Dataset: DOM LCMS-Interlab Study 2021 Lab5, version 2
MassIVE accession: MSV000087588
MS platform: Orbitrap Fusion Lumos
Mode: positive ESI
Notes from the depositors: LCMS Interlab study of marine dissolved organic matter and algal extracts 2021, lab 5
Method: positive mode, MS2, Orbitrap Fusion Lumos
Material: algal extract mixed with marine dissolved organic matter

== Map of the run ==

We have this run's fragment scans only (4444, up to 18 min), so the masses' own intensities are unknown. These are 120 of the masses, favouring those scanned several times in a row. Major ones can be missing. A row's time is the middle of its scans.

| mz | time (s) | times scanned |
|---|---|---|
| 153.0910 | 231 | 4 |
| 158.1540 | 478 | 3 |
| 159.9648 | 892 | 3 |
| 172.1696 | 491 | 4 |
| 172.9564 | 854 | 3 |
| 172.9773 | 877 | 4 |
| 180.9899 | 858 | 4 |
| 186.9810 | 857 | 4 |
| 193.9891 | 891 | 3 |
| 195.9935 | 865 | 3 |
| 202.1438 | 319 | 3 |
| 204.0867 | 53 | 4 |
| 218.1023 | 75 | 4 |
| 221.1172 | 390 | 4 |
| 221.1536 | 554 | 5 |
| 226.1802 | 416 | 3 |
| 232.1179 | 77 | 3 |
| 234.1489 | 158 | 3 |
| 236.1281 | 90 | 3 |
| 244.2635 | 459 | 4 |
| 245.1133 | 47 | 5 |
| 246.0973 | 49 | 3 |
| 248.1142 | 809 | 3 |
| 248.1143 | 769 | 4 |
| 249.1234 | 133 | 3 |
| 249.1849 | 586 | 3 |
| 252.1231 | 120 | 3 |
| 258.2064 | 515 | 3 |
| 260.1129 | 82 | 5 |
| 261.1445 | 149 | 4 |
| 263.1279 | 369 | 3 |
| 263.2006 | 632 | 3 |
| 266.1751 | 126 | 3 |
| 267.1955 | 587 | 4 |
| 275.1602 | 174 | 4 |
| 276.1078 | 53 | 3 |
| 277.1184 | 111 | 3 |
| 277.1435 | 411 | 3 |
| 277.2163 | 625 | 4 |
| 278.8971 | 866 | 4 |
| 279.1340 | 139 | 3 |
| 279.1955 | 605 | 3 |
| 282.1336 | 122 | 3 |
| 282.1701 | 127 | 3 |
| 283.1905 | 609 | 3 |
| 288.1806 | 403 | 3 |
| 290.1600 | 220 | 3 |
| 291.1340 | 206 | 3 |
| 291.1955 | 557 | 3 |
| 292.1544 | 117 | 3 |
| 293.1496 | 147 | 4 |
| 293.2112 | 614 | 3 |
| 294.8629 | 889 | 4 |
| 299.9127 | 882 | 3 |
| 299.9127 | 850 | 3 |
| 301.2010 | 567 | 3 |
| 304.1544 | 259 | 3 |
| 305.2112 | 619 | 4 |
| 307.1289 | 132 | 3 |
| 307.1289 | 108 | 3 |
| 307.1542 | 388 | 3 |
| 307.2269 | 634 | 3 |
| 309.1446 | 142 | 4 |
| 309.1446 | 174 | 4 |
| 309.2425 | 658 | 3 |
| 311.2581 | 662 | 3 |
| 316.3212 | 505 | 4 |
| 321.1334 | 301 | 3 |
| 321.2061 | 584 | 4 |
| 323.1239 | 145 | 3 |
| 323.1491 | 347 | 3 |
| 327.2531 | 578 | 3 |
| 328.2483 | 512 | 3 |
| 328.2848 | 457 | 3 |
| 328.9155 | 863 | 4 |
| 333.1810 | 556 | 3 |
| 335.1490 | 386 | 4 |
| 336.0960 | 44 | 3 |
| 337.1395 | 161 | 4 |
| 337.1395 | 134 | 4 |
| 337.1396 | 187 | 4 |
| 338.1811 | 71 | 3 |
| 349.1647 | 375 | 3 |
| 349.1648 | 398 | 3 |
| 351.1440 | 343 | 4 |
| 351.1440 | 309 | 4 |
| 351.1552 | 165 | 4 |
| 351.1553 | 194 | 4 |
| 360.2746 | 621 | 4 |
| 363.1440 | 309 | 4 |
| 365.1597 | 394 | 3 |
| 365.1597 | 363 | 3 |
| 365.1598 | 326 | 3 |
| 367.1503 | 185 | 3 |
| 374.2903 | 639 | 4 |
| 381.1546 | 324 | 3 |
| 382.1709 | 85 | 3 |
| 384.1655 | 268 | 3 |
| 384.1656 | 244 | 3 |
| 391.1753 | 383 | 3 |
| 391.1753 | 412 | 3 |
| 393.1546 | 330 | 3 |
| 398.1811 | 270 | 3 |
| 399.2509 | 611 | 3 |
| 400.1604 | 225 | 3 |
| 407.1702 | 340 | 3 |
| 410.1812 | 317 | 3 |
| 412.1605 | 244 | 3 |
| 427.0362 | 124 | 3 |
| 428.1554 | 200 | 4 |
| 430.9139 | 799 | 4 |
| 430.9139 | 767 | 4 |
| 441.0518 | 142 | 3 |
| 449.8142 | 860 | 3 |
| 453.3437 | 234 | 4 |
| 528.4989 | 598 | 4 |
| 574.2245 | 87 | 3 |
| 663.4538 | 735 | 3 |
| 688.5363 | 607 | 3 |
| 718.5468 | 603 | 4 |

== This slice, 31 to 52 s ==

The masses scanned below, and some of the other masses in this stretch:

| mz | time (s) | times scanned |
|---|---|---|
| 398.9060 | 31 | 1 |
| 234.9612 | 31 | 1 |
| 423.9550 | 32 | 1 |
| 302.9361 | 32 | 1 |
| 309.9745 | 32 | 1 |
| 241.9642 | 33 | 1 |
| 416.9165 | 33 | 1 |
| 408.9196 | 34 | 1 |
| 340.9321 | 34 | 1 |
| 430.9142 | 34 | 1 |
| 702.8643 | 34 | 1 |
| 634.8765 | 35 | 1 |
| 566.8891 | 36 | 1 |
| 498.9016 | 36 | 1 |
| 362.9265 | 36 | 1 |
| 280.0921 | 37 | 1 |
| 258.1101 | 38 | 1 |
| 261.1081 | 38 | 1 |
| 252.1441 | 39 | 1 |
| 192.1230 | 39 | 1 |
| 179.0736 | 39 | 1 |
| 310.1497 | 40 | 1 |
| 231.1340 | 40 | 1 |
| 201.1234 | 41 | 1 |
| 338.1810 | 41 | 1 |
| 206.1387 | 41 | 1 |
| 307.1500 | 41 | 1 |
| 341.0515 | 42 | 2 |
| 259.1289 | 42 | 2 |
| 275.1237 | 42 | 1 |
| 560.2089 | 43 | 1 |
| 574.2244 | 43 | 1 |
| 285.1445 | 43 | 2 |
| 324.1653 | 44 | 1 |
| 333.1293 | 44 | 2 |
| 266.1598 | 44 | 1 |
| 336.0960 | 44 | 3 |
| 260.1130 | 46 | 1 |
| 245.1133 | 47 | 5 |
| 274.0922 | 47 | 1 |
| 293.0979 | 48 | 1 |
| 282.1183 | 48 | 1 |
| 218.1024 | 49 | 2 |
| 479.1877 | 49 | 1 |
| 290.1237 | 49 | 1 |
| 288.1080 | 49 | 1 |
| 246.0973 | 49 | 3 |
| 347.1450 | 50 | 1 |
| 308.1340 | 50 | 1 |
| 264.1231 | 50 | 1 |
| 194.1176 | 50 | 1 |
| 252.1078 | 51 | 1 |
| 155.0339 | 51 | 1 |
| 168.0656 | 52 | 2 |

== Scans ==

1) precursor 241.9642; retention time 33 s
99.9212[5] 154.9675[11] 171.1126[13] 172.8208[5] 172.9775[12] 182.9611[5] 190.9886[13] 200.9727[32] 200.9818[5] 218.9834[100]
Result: Reads as inorganic or metal-containing ion.

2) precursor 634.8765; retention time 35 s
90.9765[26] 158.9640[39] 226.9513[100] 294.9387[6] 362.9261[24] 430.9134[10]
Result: Reads as salt cluster ion.

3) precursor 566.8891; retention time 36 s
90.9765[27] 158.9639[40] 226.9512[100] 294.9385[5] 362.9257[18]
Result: Reads as salt cluster ion.

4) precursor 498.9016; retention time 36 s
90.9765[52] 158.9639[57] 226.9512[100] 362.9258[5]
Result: Reads as salt cluster ion.

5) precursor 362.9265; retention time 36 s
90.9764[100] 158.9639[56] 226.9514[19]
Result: Reads as salt cluster ion.

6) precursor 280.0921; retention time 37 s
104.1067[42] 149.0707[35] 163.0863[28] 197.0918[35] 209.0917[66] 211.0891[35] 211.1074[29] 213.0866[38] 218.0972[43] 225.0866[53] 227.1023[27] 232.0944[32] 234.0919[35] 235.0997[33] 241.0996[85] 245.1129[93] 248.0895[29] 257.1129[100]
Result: The ion is C8H20NNaO6P+. A better scan would help confirm this.

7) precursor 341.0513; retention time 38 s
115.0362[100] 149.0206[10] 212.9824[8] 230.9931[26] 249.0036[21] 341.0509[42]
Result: [M+Na]+ of C9H18O10S; probably O=S(=O)(O)CC1OC(OCC(O)CO)C(O)C(O)C1O or a near isomer. Likely class: Glycerolipids.
Annotated peaks: 115.0362 = C3H8NaO3+; 249.0036 = C6H10NaO7S+ (C3H8O3 lost); 341.0509 = C9H18NaO10S+ (precursor)

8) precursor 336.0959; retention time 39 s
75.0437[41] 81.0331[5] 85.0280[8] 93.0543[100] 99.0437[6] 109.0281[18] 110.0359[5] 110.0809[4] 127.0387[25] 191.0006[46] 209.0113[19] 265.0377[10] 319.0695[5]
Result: Elutes with scan 7, and the two masses fit one molecule, C9H18O10S, as [M+Na]+ there and [M+NH4]+ here. [M+NH4]+ of C9H18O10S; a weak lead is O=S(=O)(O)CC1OC(OCC(O)CO)C(O)C(O)C1O or something close to it.
Annotated peaks: 75.0437 = C3H7O2+; 81.0331 = C5H5O+; 85.0280 = C4H5O2+; 93.0543 = C3H9O3+; 99.0437 = C5H7O2+; 109.0281 = C6H5O2+; 127.0387 = C6H7O3+; 191.0006 = C6H7O5S+; 209.0113 = C6H9O6S+; 265.0377 = C9H13O7S+; 319.0695 = C9H19O10S+ (NH3 lost)

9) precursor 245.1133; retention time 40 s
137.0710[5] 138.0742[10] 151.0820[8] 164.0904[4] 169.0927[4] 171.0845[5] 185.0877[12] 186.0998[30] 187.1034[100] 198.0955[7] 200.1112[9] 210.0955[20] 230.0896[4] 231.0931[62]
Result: The ion is C10H17N2O5+. A better scan would help confirm this. Much of the strong signal is not assigned to this ion.

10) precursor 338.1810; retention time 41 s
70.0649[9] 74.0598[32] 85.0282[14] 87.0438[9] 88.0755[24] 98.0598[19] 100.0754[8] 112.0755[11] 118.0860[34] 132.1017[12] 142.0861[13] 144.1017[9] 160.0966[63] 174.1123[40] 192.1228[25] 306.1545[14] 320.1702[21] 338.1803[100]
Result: The ion is C14H28NO8+. Likely class: Organooxygen compounds.
Annotated peaks: 70.0649 = C4H8N+; 74.0598 = C3H8NO+; 85.0282 = C4H5O2+; 87.0438 = C4H7O2+; 88.0755 = C4H10NO+; 98.0598 = C5H8NO+; 100.0754 = C5H10NO+; 112.0755 = C6H10NO+; 118.0860 = C5H12NO2+; 132.1017 = C6H14NO2+; 142.0861 = C7H12NO2+ (C7H16O6 lost); 144.1017 = C7H14NO2+ (C7H14O6 lost); 160.0966 = C7H14NO3+ (C7H14O5 lost); 174.1123 = C8H16NO3+ (C6H12O5 lost); 192.1228 = C8H18NO4+ (C6H10O4 lost); 306.1545 = C13H24NO7+ (CH4O lost); 320.1702 = C14H26NO7+ (H2O lost); 338.1803 = C14H28NO8+ (precursor)

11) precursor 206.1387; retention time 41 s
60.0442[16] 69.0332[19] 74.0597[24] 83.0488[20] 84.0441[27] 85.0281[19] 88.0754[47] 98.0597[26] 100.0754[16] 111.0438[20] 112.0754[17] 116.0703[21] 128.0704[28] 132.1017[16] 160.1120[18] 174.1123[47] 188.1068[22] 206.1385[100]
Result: The ion is C9H20NO4+.
Annotated peaks: 60.0442 = C2H6NO+ (C7H14O3 lost); 69.0332 = C4H5O+; 74.0597 = C3H8NO+ (C6H12O3 lost); 83.0488 = C5H7O+; 84.0441 = C4H6NO+; 85.0281 = C4H5O2+; 88.0754 = C4H10NO+ (C5H10O3 lost); 98.0597 = C5H8NO+; 100.0754 = C5H10NO+ (C4H10O3 lost); 111.0438 = C6H7O2+; 112.0754 = C6H10NO+; 116.0703 = C5H10NO2+ (C4H10O2 lost); 128.0704 = C6H10NO2+; 132.1017 = C6H14NO2+ (C3H6O2 lost); 174.1123 = C8H16NO3+ (CH4O lost); 206.1385 = C9H20NO4+ (precursor)

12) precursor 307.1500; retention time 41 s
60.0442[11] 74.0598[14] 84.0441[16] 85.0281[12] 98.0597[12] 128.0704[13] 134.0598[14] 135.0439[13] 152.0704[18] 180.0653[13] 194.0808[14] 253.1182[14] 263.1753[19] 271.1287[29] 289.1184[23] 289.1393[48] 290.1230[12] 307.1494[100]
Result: Ion C12H23N2O7+, likely [M+H]+ of C12H22N2O7; structure open.
Annotated peaks: 60.0442 = C2H6NO+; 74.0598 = C3H8NO+; 84.0441 = C4H6NO+; 85.0281 = C4H5O2+; 98.0597 = C5H8NO+; 128.0704 = C6H10NO2+ (C6H13NO5 lost); 134.0598 = C8H8NO+; 135.0439 = C8H7O2+; 152.0704 = C8H10NO2+; 180.0653 = C9H10NO3+; 194.0808 = C10H12NO3+; 253.1182 = C12H17N2O4+ (3 H2O lost); 271.1287 = C12H19N2O5+ (2 H2O lost); 289.1393 = C12H21N2O6+ (H2O lost); 290.1230 = C12H20NO7+ (NH3 lost); 307.1494 = C12H23N2O7+ (precursor)

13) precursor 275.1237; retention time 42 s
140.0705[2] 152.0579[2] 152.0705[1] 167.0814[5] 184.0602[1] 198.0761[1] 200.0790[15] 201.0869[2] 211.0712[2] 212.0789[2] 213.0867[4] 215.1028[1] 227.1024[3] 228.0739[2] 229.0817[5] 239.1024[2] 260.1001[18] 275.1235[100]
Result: Ion C11H19N2O6+, likely [M+H]+ of C11H18N2O6; structure open.
Annotated peaks: 140.0705 = C7H10NO2+ (C4H9NO4 lost); 152.0579 = C7H8N2O2+•; 152.0705 = C8H10NO2+ (C3H9NO4 lost); 167.0814 = C8H11N2O2+ (C3H8O4 lost); 184.0602 = C8H10NO4+ (C3H9NO2 lost); 198.0761 = C9H12NO4+ (C2H7NO2 lost); 200.0790 = C8H12N2O4+•; 201.0869 = C8H13N2O4+ (C3H6O2 lost); 211.0712 = C9H11N2O4+; 212.0789 = C9H12N2O4+•; 213.0867 = C9H13N2O4+ (C2H6O2 lost); 215.1028 = C9H15N2O4+ (C2H4O2 lost); 227.1024 = C10H15N2O4+ (CH4O2 lost); 228.0739 = C9H12N2O5+•; 229.0817 = C9H13N2O5+ (C2H6O lost); 239.1024 = C11H15N2O4+ (2 H2O lost); 260.1001 = C10H16N2O6+•; 275.1235 = C11H19N2O6+ (precursor)

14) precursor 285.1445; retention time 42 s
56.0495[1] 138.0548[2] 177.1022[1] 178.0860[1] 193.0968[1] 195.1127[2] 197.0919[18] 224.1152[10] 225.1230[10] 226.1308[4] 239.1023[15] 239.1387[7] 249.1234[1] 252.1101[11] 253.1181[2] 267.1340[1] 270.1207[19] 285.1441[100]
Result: [M+H]+ of C13H20N2O5, probably Palythene, CC=CNC1=C(OC)C(=NCC(=O)O)CC(O)(CO)C1.
Chance of each structure for C13H20N2O5 [M+H]+: Palythene, CC=CNC1=C(OC)C(=NCC(=O)O)CC(O)(CO)C1, p=76%; other, p=24%
Annotated peaks: 56.0495 = C3H6N+; 138.0548 = C7H8NO2+ (C6H13NO3 lost); 177.1022 = C10H13N2O+ (C3H8O4 lost); 178.0860 = C10H12NO2+ (C3H9NO3 lost); 193.0968 = C10H13N2O2+ (C3H8O3 lost); 195.1127 = C10H15N2O2+ (C3H6O3 lost); 197.0919 = C9H13N2O3+ (C4H8O2 lost); 224.1152 = C11H16N2O3+•; 225.1230 = C11H17N2O3+ from *N=C1CC(O)(CO)CC(NC=CC)=C1OC; 226.1308 = C11H18N2O3+•; 239.1023 = C11H15N2O4+ (C2H6O lost); 239.1387 = C12H19N2O3+ (CH2O2 lost); 249.1234 = C13H17N2O3+ (2 H2O lost); 252.1101 = C12H16N2O4+•; 253.1181 = C12H17N2O4+ (CH4O lost); 267.1340 = C13H19N2O4+ (H2O lost); 270.1207 = C12H18N2O5+•; 285.1441 = C13H21N2O5+ (precursor)

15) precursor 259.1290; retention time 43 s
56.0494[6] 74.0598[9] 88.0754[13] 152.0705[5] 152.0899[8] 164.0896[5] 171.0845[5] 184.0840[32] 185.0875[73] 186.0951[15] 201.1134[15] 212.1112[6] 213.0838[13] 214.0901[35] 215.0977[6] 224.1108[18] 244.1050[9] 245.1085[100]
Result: The ion is C11H19N2O5+. A better scan would help confirm this. Much of the strong signal is not assigned to this ion.

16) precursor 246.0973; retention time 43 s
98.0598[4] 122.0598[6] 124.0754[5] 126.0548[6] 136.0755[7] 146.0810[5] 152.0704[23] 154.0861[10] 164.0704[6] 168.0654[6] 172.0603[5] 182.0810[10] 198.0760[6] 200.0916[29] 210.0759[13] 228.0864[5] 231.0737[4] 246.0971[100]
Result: [M+H]+ of C10H15NO6; best candidate, uncertain: Mycosporine glycine, COC1=C(NCC(=O)O)CC(O)(CO)CC1=O.
Chance of each structure for C10H15NO6 [M+H]+: Mycosporine glycine, COC1=C(NCC(=O)O)CC(O)(CO)CC1=O, p=52%; other, p=48%
Annotated peaks: 98.0598 = C5H8NO+ (C5H8O5 lost); 122.0598 = C7H8NO+ (C3H8O5 lost); 124.0754 = C7H10NO+ (C3H6O5 lost); 126.0548 = C6H8NO2+ (C4H8O4 lost); 136.0755 = C8H10NO+ (C2H6O5 lost); 146.0810 = C6H12NO3+ (C4H4O3 lost); 152.0704 = C8H10NO2+ (C2H6O4 lost); 154.0861 = C8H12NO2+ (C2H4O4 lost); 164.0704 = C9H10NO2+; 168.0654 = C8H10NO3+ (C2H6O3 lost); 172.0603 = C7H10NO4+ (C3H6O2 lost); 182.0810 = C9H12NO3+ (CH2O2 + H2O lost); 198.0760 = C9H12NO4+ (CH4O2 lost); 200.0916 = C9H14NO4+ (CH2O2 lost); 210.0759 = C10H12NO4+ (2 H2O lost); 228.0864 = C10H14NO5+ (H2O lost); 231.0737 = C9H13NO6+•; 246.0971 = C10H16NO6+ (precursor)

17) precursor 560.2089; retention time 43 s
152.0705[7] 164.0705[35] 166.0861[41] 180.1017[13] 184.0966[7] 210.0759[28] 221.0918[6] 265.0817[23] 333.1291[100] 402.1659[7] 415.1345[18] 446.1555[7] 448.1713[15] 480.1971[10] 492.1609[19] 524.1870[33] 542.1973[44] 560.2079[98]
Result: Neutral losses: H2O to 542.1973, 2 H2O to 524.1870. Formula candidates: C23H34N3O13+, score 0.52. If right, neutral C23H33N3O13, [M+H]+. If C23H34N3O13+: assigned ions: 542.1973 C23H32N3O12+, 524.1870 C23H30N3O11+, 492.1609 C22H26N3O10+, 480.1971 C22H30N3O9+, 448.1713 C21H26N3O8+, 446.1555 C21H24N3O8+, 415.1345 C17H23N2O10+, 402.1659 C20H24N3O6+, 333.1291 C13H21N2O8+, 265.0817 C12H13N2O5+, 221.0918 C11H13N2O3+, 210.0759 C10H12NO4+, 184.0966 C9H14NO3+, 180.1017 C10H14NO2+, 166.0861 C9H12NO2+, 164.0705 C9H10NO2+, 152.0705 C8H10NO2+. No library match.

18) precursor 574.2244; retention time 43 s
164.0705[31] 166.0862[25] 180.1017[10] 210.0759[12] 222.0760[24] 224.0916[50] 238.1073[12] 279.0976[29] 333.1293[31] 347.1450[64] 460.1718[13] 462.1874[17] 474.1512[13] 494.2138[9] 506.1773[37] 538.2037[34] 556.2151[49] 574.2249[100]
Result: Small ions: 166.0862 C9H12NO2+. No confident formula. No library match.

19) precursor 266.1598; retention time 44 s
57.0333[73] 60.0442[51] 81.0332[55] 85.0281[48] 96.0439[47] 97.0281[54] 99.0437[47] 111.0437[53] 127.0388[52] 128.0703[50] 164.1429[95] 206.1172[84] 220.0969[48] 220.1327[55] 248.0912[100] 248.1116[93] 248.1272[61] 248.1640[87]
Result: Best ion formula, uncertain: C11H24NO6+. The call may need more than this one scan.
Annotated peaks: 57.0333 = C3H5O+; 81.0332 = C5H5O+; 85.0281 = C4H5O2+; 97.0281 = C5H5O2+; 99.0437 = C5H7O2+; 111.0437 = C6H7O2+; 127.0388 = C6H7O3+

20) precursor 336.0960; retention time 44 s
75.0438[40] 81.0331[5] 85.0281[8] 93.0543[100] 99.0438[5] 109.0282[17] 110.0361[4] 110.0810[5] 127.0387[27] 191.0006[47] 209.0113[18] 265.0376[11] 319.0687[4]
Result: Elutes with scan 7, and the two masses fit one molecule, C9H18O10S, as [M+Na]+ there and [M+NH4]+ here. [M+NH4]+ of C9H18O10S; a weak lead is O=S(=O)(O)CC1OC(OCC(O)CO)C(O)C(O)C1O or something close to it. Likely class: Glycerolipids.
Annotated peaks: 75.0438 = C3H7O2+; 81.0331 = C5H5O+; 85.0281 = C4H5O2+; 93.0543 = C3H9O3+; 99.0438 = C5H7O2+; 109.0282 = C6H5O2+; 127.0387 = C6H7O3+; 191.0006 = C6H7O5S+; 209.0113 = C6H9O6S+; 265.0376 = C9H13O7S+; 319.0687 = C9H19O10S+ (NH3 lost)

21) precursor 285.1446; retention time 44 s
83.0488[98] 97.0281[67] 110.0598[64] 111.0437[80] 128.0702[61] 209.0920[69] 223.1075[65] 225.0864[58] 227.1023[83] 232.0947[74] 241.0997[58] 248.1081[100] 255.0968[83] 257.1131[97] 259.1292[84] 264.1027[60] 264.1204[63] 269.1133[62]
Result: The ion is C13H21N2O5+. Likely class: Carboxylic acids and derivatives. A better scan would help confirm this.
Annotated peaks: 83.0488 = C5H7O+; 97.0281 = C5H5O2+ (C8H16N2O3 lost); 110.0598 = C6H8NO+ (C7H13NO4 lost); 111.0437 = C6H7O2+ (C7H14N2O3 lost); 128.0702 = C6H10NO2+ (C7H11NO3 lost); 209.0920 = C10H13N2O3+ (C3H8O2 lost); 223.1075 = C11H15N2O3+ (C2H6O2 lost); 225.0864 = C10H13N2O4+ (C3H8O lost); 227.1023 = C10H15N2O4+ (C3H6O lost); 255.0968 = C11H15N2O5+ (C2H6 lost); 257.1131 = C11H17N2O5+ (C2H4 lost); 259.1292 = C11H19N2O5+ (C2H2 lost); 269.1133 = C12H17N2O5+ (CH4 lost)

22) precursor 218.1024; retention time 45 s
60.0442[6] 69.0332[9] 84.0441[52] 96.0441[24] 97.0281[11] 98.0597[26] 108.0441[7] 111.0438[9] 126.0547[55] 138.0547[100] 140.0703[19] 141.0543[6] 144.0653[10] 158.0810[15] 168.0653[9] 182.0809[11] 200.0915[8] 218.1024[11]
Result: The ion is C9H16NO5+. Possibly formed in the source.
Annotated peaks: 60.0442 = C2H6NO+ (C7H10O4 lost); 69.0332 = C4H5O+ (C5H11NO4 lost); 84.0441 = C4H6NO+ (C5H10O4 lost); 96.0441 = C5H6NO+ (C4H10O4 lost); 97.0281 = C5H5O2+ (C4H11NO3 lost); 98.0597 = C5H8NO+ (C4H8O4 lost); 108.0441 = C6H6NO+; 111.0438 = C6H7O2+ (C3H9NO3 lost); 126.0547 = C6H8NO2+ (C3H8O3 lost); 138.0547 = C7H8NO2+; 140.0703 = C7H10NO2+ (C2H6O3 lost); 141.0543 = C7H9O3+ (C2H7NO2 lost); 144.0653 = C6H10NO3+ (C3H6O2 lost); 158.0810 = C7H12NO3+ (C2H4O2 lost); 168.0653 = C8H10NO3+; 182.0809 = C9H12NO3+ (2 H2O lost); 200.0915 = C9H14NO4+ (H2O lost); 218.1024 = C9H16NO5+ (precursor)

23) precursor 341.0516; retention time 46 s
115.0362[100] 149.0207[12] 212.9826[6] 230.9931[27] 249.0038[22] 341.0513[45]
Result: [M+Na]+ of C9H18O10S; probably O=S(=O)(O)CC1OC(OCC(O)CO)C(O)C(O)C1O or a near isomer. Likely class: Glycerolipids.
Annotated peaks: 115.0362 = C3H8NaO3+; 249.0038 = C6H10NaO7S+ (C3H8O3 lost); 341.0513 = C9H18NaO10S+ (precursor)

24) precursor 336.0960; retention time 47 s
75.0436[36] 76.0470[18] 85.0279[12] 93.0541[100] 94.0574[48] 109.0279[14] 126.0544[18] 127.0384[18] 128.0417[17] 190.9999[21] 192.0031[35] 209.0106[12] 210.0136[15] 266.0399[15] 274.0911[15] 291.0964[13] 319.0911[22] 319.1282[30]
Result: Comes out with scan 7, and together they fit one molecule, C9H18O10S, as [M+Na]+ there and [M+NH4]+ here. [M+NH4]+ of C9H18O10S; a weak lead is O=S(=O)(O)CC1OC(OCC(O)CO)C(O)C(O)C1O or something close to it.
Chance of each structure for C9H18O10S [M+NH4]+: O=S(=O)(O)CC1OC(OCC(O)CO)C(O)C(O)C1O, p=19%; other, p=81%
Annotated peaks: 75.0436 = C3H7O2+; 85.0279 = C4H5O2+; 93.0541 = C3H9O3+; 109.0279 = C6H5O2+; 127.0384 = C6H7O3+; 190.9999 = C6H7O5S+; 209.0106 = C6H9O6S+

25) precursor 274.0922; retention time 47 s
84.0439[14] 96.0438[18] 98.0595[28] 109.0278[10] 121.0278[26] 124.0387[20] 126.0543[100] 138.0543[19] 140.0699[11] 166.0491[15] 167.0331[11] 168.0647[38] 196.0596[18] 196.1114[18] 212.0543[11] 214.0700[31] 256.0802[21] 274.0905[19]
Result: The ion is C11H16NO7+.
Annotated peaks: 84.0439 = C4H6NO+ (C7H10O6 lost); 96.0438 = C5H6NO+ (C6H10O6 lost); 98.0595 = C5H8NO+ (C6H8O6 lost); 109.0278 = C6H5O2+ (C5H11NO5 lost); 121.0278 = C7H5O2+ (C4H11NO5 lost); 124.0387 = C6H6NO2+ (C5H10O5 lost); 126.0543 = C6H8NO2+ (C5H8O5 lost); 138.0543 = C7H8NO2+ (C4H8O5 lost); 140.0699 = C7H10NO2+ (C4H6O5 lost); 166.0491 = C8H8NO3+ (C3H8O4 lost); 167.0331 = C8H7O4+ (C3H9NO3 lost); 168.0647 = C8H10NO3+ (C3H6O4 lost); 196.0596 = C9H10NO4+ (C2H6O3 lost); 212.0543 = C9H10NO5+ (C2H6O2 lost); 214.0700 = C9H12NO5+ (C2H4O2 lost); 256.0802 = C11H14NO6+ (H2O lost); 274.0905 = C11H16NO7+ (precursor)

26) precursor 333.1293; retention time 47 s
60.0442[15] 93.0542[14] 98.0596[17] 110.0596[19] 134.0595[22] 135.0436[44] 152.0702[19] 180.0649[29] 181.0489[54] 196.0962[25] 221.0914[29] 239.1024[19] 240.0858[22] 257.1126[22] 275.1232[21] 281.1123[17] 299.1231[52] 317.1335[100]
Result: The ion is C13H21N2O8+.
Annotated peaks: 60.0442 = C2H6NO+; 93.0542 = C3H9O3+; 98.0596 = C5H8NO+; 110.0596 = C6H8NO+; 134.0595 = C8H8NO+ (C5H13NO7 lost); 135.0436 = C8H7O2+ (C5H14N2O6 lost); 152.0702 = C8H10NO2+ (C5H11NO6 lost); 180.0649 = C9H10NO3+ (C4H11NO5 lost); 181.0489 = C9H9O4+ (C4H12N2O4 lost); 196.0962 = C10H14NO3+ (C3H7NO5 lost); 221.0914 = C11H13N2O3+; 239.1024 = C11H15N2O4+ (C2H6O4 lost); 240.0858 = C11H14NO5+ (C2H7NO3 lost); 257.1126 = C11H17N2O5+ (C2H4O3 lost); 275.1232 = C11H19N2O6+ (C2H2O2 lost)

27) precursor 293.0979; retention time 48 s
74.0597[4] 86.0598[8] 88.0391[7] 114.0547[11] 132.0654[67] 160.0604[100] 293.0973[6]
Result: [M+H]+ of EDTA (C10H16N2O8); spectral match. C(CN(CC(=O)O)CC(=O)O)N(CC(=O)O)CC(=O)O. Belongs to Organic acids and derivatives > Carboxylic acids and derivatives.
Annotated peaks: 74.0597 = C3H8NO+; 86.0598 = C4H8NO+; 88.0391 = C3H6NO2+; 114.0547 = C5H8NO2+ (C5H9NO6 lost); 132.0654 = C5H10NO3+ (C5H7NO5 lost); 160.0604 = C6H10NO4+ from *CCN(CC(=O)O)CC(=O)O; 293.0973 = C10H17N2O8+ (precursor)

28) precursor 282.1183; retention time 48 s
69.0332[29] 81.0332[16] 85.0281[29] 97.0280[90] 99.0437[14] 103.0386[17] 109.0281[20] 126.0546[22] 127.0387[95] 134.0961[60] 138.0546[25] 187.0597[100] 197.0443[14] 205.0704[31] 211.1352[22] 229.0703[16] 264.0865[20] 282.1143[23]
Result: The ion is C10H20NO8+.
Annotated peaks: 69.0332 = C4H5O+; 81.0332 = C5H5O+; 85.0281 = C4H5O2+ (C6H15NO6 lost); 97.0280 = C5H5O2+; 99.0437 = C5H7O2+ (C5H13NO6 lost); 103.0386 = C4H7O3+ (C6H13NO5 lost); 109.0281 = C6H5O2+; 127.0387 = C6H7O3+; 187.0597 = C8H11O5+; 197.0443 = C9H9O5+; 205.0704 = C8H13O6+ (C2H7NO2 lost); 229.0703 = C10H13O6+ (2 H2O + NH3 lost)

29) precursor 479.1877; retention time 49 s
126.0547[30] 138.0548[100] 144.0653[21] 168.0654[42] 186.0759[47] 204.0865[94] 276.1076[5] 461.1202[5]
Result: [M+H-H2O]+ of C19H32N2O13; probably (NAG)(NAM)-None, CC(=O)NC1C(OC2C(CO)OC(O)C(NC(C)=O)C2OC(C)C(=O)O)OC(CO)C(O)C1O or a near isomer.
Chance of each structure: (NAG)(NAM)-None, CC(=O)NC1C(OC2C(CO)OC(O)C(NC(C)=O)C2OC(C)C(=O)O)OC(CO)C(O)C1O as [M+H-H2O]+, p=48%; (NAG)(anNAM)-None, CC(=O)NC1C(OC2C3COC(O3)C(NC(C)=O)C2OC(C)C(=O)O)OC(CO)C(O)C1O as [M+H]+, p=7%; beta-MurNAc-(1->4)-GlcpNAc, CC(=O)NC1C(O)OC(CO)C(OC2OC(CO)C(O)C(OC(C)C(=O)O)C2NC(C)=O)C1O as [M+H-H2O]+, p=7%; CC(=O)NC1C(OC(=O)C(C)OC2C(O)C(CO)OC(O)C2NC(C)=O)OC(CO)C(O)C1O as [M+H-H2O]+, p=3%; other, p=35%
Annotated peaks: 126.0547 = C6H8NO2+; 138.0548 = C7H8NO2+; 144.0653 = C6H10NO3+; 168.0654 = C8H10NO3+; 186.0759 = C8H12NO4+; 204.0865 = C8H14NO5+; 276.1076 = C11H18NO7+

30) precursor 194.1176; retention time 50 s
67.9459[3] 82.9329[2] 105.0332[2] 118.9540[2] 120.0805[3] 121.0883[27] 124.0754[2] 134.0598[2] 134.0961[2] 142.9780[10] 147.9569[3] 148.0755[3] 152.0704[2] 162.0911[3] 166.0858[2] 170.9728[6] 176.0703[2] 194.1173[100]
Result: The ion is C11H16NO2+.
Annotated peaks: 105.0332 = C7H5O+ (C4H11NO lost); 120.0805 = C8H10N+ (C3H6O2 lost); 121.0883 = C8H11N+•; 124.0754 = C7H10NO+ (C4H6O lost); 134.0598 = C8H8NO+ (C3H8O lost); 134.0961 = C9H12N+ (C2H4O2 lost); 148.0755 = C9H10NO+ (C2H6O lost); 152.0704 = C8H10NO2+ (C3H6 lost); 162.0911 = C10H12NO+ (CH4O lost); 166.0858 = C9H12NO2+ (C2H4 lost); 194.1173 = C11H16NO2+ (precursor)

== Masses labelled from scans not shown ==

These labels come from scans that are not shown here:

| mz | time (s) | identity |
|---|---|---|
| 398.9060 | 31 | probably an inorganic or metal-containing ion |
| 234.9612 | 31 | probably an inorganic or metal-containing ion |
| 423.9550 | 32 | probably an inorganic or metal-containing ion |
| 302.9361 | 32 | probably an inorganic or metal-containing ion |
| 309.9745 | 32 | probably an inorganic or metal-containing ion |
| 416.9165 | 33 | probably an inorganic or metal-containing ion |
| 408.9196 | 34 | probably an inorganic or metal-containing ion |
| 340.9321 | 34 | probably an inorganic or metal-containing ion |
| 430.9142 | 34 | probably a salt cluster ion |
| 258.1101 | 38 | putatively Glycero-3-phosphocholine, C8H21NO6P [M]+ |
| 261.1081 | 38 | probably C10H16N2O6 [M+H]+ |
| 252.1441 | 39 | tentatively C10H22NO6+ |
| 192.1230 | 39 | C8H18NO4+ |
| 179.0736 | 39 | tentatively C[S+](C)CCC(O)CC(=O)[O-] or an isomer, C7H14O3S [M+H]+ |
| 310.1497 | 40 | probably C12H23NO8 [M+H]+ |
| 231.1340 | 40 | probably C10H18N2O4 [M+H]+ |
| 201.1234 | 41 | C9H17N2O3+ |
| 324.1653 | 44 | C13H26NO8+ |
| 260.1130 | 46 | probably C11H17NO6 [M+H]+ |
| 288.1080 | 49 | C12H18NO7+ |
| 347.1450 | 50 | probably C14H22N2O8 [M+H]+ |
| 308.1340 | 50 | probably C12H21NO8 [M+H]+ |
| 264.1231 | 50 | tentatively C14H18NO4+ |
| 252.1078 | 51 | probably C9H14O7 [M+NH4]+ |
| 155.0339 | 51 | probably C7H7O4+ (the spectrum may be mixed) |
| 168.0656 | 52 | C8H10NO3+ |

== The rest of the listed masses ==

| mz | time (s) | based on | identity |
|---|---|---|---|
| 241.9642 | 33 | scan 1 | probably an inorganic or metal-containing ion |
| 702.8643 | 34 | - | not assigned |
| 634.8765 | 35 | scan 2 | probably a salt cluster ion |
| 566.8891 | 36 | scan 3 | probably a salt cluster ion |
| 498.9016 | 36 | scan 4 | probably a salt cluster ion |
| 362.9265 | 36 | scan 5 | probably a salt cluster ion |
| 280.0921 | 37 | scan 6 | probably C8H20NNaO6P+ |
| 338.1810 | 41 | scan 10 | C14H28NO8+ |
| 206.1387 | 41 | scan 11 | C9H20NO4+ |
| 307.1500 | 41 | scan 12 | probably C12H22N2O7 [M+H]+ |
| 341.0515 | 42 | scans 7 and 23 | likely O=S(=O)(O)CC1OC(OCC(O)CO)C(O)C(O)C1O or an isomer, C9H18O10S [M+Na]+ |
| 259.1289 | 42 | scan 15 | probably C11H19N2O5+ (the spectrum may be mixed) |
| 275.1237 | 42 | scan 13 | probably C11H18N2O6 [M+H]+ |
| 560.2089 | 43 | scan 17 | not assigned |
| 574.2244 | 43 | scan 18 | not assigned |
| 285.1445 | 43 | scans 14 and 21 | likely Palythene, C13H20N2O5 [M+H]+ |
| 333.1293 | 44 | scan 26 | C13H21N2O8+ |
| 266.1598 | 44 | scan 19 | tentatively C11H24NO6+ |
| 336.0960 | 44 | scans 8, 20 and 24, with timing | probably [M+NH4]+ of the molecule that gives 341.0515 (likely O=S(=O)(O)CC1OC(OCC(O)CO)C(O)C(O)C1O or an isomer) |
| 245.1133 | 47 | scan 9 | probably C10H17N2O5+ (the spectrum may be mixed) |
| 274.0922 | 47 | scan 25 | C11H16NO7+ |
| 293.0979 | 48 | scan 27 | putatively EDTA, C10H16N2O8 [M+H]+, usually a lab contaminant |
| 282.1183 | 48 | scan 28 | C10H20NO8+ |
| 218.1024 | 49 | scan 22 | C9H16NO5+ |
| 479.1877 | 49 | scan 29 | likely (NAG)(NAM)-None or an isomer, C19H32N2O13 [M+H-H2O]+ |
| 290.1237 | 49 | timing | probably [M+H-H2O]+ of the molecule that gives 308.1340 (C12H21NO8) |
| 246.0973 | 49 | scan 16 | tentatively Mycosporine glycine, C10H15NO6 [M+H]+ |
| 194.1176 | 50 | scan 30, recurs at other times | C11H16NO2+ (perhaps background, or a peak's tail) |

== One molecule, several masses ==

- At 42 s, 2 masses probably come from one molecule, likely O=S(=O)(O)CC1OC(OCC(O)CO)C(O)C(O)C1O or an isomer (C9H18O10S): 341.0515 [M+Na]+ and 336.0960 [M+NH4]+.
- At 50 s, 2 masses probably come from one molecule, C12H21NO8: 308.1340 [M+H]+ and 290.1237 [M+H-H2O]+.